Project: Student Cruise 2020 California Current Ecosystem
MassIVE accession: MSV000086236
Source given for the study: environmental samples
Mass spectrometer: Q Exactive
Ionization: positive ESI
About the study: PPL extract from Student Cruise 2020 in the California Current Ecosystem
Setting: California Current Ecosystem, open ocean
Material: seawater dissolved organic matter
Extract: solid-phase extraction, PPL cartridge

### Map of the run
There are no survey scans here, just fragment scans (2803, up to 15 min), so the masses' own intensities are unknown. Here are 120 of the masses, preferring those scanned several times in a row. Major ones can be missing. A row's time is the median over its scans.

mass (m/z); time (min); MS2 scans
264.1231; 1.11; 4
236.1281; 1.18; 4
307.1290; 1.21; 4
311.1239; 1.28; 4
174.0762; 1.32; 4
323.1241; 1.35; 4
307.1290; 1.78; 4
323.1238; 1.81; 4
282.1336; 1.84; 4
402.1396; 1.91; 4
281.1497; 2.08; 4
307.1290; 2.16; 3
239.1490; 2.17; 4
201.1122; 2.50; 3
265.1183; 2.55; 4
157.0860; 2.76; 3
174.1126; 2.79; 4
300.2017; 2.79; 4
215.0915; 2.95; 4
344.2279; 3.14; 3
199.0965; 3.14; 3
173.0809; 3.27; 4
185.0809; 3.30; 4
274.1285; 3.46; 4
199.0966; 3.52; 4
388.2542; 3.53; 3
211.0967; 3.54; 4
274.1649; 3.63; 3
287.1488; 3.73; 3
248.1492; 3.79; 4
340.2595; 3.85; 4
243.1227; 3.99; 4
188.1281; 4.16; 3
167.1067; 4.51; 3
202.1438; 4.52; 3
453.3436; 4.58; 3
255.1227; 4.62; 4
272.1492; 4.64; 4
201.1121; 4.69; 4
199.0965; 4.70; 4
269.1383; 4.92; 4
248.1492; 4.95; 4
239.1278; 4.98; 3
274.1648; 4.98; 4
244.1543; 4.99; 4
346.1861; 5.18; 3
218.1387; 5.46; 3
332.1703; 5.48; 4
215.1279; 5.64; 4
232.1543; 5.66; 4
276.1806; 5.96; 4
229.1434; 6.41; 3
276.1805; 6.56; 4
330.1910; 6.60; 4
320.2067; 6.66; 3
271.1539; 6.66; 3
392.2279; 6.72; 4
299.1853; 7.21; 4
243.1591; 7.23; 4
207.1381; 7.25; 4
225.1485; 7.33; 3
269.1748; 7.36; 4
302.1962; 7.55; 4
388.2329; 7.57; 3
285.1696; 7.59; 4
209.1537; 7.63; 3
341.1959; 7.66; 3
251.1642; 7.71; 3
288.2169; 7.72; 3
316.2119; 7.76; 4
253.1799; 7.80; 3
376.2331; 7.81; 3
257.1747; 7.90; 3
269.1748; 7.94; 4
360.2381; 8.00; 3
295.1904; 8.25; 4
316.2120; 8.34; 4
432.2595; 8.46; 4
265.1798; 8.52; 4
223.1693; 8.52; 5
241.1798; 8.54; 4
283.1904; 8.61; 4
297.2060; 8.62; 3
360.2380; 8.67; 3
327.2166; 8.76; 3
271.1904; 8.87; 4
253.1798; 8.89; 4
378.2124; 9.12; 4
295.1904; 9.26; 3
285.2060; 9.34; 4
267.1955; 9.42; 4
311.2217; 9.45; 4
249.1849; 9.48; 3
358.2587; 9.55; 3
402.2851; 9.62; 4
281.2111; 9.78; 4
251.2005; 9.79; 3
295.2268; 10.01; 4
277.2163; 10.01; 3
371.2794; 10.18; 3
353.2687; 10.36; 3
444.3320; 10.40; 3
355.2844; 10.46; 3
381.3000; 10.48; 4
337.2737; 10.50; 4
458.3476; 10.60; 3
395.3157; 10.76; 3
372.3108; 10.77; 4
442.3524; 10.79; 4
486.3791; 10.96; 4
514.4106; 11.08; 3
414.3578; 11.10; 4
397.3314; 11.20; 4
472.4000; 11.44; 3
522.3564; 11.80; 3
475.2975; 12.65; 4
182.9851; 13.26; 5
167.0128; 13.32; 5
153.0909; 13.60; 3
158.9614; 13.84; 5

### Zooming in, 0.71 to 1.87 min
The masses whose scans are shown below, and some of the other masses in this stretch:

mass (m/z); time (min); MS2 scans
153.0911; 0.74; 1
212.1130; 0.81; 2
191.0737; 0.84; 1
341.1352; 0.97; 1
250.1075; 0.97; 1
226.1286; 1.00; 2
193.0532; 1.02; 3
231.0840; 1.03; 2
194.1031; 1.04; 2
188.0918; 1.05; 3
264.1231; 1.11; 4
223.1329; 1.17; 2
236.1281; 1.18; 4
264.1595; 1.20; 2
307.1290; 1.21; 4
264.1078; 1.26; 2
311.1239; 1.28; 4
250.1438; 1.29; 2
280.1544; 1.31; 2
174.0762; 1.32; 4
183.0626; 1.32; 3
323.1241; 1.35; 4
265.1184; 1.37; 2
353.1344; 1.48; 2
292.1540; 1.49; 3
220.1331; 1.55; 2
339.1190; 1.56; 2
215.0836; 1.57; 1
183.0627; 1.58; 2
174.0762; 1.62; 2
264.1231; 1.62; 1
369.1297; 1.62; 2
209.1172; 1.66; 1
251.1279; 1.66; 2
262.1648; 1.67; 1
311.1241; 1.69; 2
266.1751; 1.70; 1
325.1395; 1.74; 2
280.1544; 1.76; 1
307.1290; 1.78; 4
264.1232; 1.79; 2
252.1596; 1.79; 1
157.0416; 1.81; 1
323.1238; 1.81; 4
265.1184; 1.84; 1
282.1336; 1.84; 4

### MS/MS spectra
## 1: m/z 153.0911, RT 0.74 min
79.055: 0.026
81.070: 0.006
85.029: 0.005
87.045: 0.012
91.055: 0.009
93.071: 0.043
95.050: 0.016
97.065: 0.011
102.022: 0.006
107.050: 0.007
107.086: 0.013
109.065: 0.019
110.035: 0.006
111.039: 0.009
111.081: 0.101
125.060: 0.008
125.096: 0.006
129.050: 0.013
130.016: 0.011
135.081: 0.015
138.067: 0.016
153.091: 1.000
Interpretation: The ion is C9H13O2+.

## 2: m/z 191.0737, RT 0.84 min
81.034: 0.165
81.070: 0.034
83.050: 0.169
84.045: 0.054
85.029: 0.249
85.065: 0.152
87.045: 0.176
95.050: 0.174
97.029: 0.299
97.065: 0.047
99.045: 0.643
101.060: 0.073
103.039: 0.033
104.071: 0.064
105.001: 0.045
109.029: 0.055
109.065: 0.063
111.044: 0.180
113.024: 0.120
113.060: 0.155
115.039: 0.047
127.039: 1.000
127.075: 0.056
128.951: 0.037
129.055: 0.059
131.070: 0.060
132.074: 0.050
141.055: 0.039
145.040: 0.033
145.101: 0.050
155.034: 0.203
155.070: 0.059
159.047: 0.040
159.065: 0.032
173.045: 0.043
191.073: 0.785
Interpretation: Level 4: C8H15O3S+.

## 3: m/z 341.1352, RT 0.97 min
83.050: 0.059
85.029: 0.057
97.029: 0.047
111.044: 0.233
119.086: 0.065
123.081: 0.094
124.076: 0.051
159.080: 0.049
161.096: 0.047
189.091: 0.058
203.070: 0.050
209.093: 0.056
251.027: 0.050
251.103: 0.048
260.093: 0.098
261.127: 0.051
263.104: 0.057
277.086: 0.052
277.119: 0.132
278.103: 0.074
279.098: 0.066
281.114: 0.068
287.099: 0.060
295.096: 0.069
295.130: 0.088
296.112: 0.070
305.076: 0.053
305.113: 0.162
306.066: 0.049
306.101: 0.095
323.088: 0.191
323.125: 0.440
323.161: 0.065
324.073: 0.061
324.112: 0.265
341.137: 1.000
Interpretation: Assigned product ions: 323.125 C15H19N2O6+, 305.113 C15H17N2O5+, 277.119 C14H17N2O4+, 111.044 C6H7O2+. The ion is C15H21N2O7+.

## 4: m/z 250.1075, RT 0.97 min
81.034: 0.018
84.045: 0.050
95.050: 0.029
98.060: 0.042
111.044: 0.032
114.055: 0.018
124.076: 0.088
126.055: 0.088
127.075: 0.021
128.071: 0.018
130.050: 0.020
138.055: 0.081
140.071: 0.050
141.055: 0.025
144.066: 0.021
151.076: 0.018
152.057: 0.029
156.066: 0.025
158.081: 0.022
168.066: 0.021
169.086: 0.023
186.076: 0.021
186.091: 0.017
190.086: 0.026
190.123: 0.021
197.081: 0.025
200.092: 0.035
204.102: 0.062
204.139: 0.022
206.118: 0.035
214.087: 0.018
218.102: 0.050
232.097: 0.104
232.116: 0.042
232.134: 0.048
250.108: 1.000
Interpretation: The ion is C13H16NO4+.

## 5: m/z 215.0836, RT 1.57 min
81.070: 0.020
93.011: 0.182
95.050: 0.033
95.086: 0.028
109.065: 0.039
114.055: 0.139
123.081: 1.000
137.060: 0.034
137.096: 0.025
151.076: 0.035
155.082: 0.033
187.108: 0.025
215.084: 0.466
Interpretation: By mass alone: 114.055 C5H8NO2+.

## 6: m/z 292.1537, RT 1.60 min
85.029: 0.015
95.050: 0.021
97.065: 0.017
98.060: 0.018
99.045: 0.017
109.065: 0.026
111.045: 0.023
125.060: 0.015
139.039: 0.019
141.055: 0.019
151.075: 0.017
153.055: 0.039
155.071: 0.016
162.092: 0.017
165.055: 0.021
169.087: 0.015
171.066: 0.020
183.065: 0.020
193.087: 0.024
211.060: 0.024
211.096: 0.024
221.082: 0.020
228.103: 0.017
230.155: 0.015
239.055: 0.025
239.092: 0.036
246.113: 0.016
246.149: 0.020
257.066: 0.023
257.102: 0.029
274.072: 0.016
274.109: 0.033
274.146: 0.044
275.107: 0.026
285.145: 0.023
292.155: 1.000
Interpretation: Ion formula probably C16H22NO4+. A better scan would help confirm this.

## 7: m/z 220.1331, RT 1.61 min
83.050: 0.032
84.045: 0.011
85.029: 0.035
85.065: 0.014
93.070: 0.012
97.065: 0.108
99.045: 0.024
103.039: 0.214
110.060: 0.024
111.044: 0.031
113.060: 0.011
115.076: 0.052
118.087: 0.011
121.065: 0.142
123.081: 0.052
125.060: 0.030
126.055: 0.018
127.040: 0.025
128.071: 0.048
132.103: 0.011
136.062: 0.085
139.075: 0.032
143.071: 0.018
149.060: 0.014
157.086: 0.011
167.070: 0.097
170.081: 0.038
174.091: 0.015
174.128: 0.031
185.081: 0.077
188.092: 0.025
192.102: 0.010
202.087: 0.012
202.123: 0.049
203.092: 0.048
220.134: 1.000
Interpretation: Peaks explained: 202.123 C13H16NO+, 121.065 C8H9O+, 115.076 C6H11O2+, 97.065 C6H9O+. Ion formula probably C13H18NO2+.

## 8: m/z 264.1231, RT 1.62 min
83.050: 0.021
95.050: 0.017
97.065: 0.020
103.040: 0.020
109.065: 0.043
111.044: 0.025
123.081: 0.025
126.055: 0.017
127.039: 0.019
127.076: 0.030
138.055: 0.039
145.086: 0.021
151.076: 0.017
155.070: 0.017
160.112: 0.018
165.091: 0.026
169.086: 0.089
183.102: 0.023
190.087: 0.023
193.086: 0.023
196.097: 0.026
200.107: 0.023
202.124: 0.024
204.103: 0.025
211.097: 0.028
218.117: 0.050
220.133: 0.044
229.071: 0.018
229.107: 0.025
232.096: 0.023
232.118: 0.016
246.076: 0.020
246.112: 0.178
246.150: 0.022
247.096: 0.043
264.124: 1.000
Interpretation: The ion is C14H18NO4+.

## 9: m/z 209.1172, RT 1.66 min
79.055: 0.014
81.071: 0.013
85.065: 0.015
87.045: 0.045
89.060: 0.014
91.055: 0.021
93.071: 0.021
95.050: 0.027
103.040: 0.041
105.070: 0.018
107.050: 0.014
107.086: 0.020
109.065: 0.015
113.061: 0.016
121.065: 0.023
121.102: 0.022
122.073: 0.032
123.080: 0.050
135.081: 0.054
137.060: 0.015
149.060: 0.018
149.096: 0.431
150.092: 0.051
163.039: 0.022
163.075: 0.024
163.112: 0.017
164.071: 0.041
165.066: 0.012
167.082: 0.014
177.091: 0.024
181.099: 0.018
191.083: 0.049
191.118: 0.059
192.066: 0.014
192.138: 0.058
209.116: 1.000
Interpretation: Tentative formulas, best first: C12H17O3+, score 0.89. Mass differences fit C2H4O2 to 149.096. By mass alone: 149.096 C10H13O+, 135.081 C9H11O+, 103.040 C4H7O3+, 87.045 C4H7O2+.

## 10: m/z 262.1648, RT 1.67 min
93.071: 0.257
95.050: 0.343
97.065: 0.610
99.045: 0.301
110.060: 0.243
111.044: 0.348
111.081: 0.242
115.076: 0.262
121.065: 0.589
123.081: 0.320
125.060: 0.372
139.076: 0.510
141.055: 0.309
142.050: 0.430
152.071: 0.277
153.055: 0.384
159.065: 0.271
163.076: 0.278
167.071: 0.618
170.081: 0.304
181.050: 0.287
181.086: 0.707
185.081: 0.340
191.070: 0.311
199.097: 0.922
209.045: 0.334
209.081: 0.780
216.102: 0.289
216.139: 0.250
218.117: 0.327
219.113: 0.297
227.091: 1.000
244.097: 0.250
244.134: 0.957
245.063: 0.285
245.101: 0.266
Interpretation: By mass alone: 159.065 C7H11O4+, 115.076 C6H11O2+, 111.081 C7H11O+, 99.045 C5H7O2+, 97.065 C6H9O+.

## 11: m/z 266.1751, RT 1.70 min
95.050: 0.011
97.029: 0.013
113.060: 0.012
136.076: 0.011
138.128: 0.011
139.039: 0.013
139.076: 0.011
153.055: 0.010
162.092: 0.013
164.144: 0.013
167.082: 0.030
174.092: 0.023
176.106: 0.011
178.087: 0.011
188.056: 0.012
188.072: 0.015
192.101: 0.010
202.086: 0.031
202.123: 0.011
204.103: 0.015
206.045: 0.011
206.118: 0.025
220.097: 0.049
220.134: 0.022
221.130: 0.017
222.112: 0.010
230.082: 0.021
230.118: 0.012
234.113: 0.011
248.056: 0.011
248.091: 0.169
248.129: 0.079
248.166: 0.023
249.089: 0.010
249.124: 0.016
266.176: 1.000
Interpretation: The ion is C15H24NO3+. A better scan would help confirm this.

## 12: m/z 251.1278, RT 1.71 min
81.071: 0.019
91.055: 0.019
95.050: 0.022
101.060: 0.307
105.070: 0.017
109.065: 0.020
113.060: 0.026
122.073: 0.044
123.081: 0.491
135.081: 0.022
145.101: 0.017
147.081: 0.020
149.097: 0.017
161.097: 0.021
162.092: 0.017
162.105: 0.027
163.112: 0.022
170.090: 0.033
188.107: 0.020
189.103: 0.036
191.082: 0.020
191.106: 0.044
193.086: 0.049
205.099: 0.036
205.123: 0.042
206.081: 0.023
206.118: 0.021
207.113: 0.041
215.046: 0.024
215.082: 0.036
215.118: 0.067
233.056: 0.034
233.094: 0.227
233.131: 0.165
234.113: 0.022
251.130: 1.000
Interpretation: By mass alone: 113.060 C6H9O2+, 101.060 C5H9O2+.

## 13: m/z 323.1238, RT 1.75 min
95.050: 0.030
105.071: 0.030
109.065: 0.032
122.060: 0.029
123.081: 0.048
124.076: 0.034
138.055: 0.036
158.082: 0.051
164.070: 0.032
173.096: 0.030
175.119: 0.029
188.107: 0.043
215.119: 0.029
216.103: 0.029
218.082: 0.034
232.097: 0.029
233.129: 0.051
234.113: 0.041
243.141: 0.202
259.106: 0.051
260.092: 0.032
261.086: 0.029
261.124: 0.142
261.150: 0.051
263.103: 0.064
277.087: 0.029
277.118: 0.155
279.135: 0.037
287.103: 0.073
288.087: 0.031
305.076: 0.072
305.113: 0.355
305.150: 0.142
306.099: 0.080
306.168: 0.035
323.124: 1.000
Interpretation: Fragment formulas: 306.099 C15H16NO6+, 305.113 C15H17N2O5+, 287.103 C15H15N2O4+, 261.124 C14H17N2O3+. Ion formula probably C15H19N2O6+.

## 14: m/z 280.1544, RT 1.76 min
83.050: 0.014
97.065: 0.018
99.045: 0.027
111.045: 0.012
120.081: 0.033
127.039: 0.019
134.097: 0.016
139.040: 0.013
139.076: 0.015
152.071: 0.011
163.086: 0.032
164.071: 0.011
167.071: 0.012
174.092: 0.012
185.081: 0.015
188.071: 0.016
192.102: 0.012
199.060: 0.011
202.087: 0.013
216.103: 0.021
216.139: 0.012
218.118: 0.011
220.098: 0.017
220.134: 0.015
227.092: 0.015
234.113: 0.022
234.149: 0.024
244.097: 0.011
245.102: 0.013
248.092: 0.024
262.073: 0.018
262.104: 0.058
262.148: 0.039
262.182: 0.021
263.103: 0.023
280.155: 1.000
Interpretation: Assigned product ions: 234.149 C14H20NO2+, 234.113 C13H16NO3+, 120.081 C8H10N+, 99.045 C5H7O2+. Ion formula probably C15H22NO4+.

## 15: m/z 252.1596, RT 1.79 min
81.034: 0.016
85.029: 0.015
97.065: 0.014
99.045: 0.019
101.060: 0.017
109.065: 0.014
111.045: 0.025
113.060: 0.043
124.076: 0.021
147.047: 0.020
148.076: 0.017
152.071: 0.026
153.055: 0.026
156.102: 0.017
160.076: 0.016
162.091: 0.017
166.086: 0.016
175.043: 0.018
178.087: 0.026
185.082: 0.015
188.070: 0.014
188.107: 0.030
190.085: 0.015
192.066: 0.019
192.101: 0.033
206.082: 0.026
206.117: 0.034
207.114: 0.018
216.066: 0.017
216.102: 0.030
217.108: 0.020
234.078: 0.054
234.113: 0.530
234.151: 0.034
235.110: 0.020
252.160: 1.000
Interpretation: Assigned product ions: 188.107 C12H14NO+, 178.087 C10H12NO2+, 153.055 C8H9O3+, 113.060 C6H9O2+. Ion formula probably C14H22NO3+.

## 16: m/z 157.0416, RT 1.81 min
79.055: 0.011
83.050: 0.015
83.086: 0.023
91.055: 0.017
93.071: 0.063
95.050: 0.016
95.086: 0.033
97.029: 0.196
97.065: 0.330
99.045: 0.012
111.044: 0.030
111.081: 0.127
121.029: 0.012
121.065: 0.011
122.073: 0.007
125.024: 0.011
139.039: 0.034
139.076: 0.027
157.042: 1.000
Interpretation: By mass alone: 97.065 C6H9O+, 93.071 C7H9+, 91.055 C7H7+.

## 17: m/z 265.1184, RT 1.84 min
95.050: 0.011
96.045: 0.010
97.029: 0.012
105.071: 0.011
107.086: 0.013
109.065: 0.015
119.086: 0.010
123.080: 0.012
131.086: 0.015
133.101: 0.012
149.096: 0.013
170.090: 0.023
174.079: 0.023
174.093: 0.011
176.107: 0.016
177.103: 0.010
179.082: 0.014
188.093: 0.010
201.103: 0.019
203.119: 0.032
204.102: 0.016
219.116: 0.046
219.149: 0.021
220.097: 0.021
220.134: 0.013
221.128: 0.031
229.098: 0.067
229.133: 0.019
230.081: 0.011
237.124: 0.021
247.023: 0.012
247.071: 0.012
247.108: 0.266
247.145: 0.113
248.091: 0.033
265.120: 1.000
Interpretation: Assigned product ions: 247.108 C13H15N2O3+, 229.098 C13H13N2O2+, 203.119 C12H15N2O+. Ion formula probably C13H17N2O4+.

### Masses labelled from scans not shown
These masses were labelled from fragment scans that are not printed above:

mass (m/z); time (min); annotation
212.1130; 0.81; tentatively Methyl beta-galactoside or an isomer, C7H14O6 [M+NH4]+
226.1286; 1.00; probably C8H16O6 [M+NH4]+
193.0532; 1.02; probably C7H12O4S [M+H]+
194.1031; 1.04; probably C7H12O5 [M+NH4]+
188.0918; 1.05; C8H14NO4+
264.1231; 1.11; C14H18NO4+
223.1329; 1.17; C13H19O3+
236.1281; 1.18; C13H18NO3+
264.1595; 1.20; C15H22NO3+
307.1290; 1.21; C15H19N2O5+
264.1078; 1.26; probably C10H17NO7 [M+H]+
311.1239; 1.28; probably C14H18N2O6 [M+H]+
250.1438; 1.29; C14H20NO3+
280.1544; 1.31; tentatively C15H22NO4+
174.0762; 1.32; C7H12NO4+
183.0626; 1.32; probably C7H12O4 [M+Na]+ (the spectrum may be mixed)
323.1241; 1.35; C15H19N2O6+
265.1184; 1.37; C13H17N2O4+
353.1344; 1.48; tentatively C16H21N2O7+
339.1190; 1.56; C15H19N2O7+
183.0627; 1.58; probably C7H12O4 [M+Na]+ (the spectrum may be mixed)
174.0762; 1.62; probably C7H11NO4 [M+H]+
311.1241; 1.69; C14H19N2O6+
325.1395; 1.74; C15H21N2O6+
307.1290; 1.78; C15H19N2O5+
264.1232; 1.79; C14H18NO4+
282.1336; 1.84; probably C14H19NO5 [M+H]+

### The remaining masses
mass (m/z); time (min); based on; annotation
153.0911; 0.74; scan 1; C9H13O2+
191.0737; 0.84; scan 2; C8H15O3S+
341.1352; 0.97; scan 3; C15H21N2O7+
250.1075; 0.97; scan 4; C13H16NO4+
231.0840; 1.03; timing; probably [M+Na]+ of the molecule that gives 226.1286 (C8H16O6)
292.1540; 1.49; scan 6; tentatively C16H22NO4+
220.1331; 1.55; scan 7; tentatively C13H18NO2+
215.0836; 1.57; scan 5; unlabelled
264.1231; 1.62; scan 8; C14H18NO4+
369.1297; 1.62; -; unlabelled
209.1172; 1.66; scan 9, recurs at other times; unlabelled (perhaps background, or a peak's tail)
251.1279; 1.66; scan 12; unlabelled
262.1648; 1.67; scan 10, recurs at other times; unlabelled (perhaps background, or a peak's tail)
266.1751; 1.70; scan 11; probably C15H24NO3+
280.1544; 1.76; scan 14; tentatively C15H22NO4+
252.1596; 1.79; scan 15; tentatively C14H22NO3+
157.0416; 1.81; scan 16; unlabelled
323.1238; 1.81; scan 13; tentatively C15H19N2O6+
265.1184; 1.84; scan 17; tentatively C13H17N2O4+

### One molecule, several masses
- At 1.00 min, 2 masses probably come from one molecule, C8H16O6: 226.1286 [M+NH4]+ and 231.0840 [M+Na]+.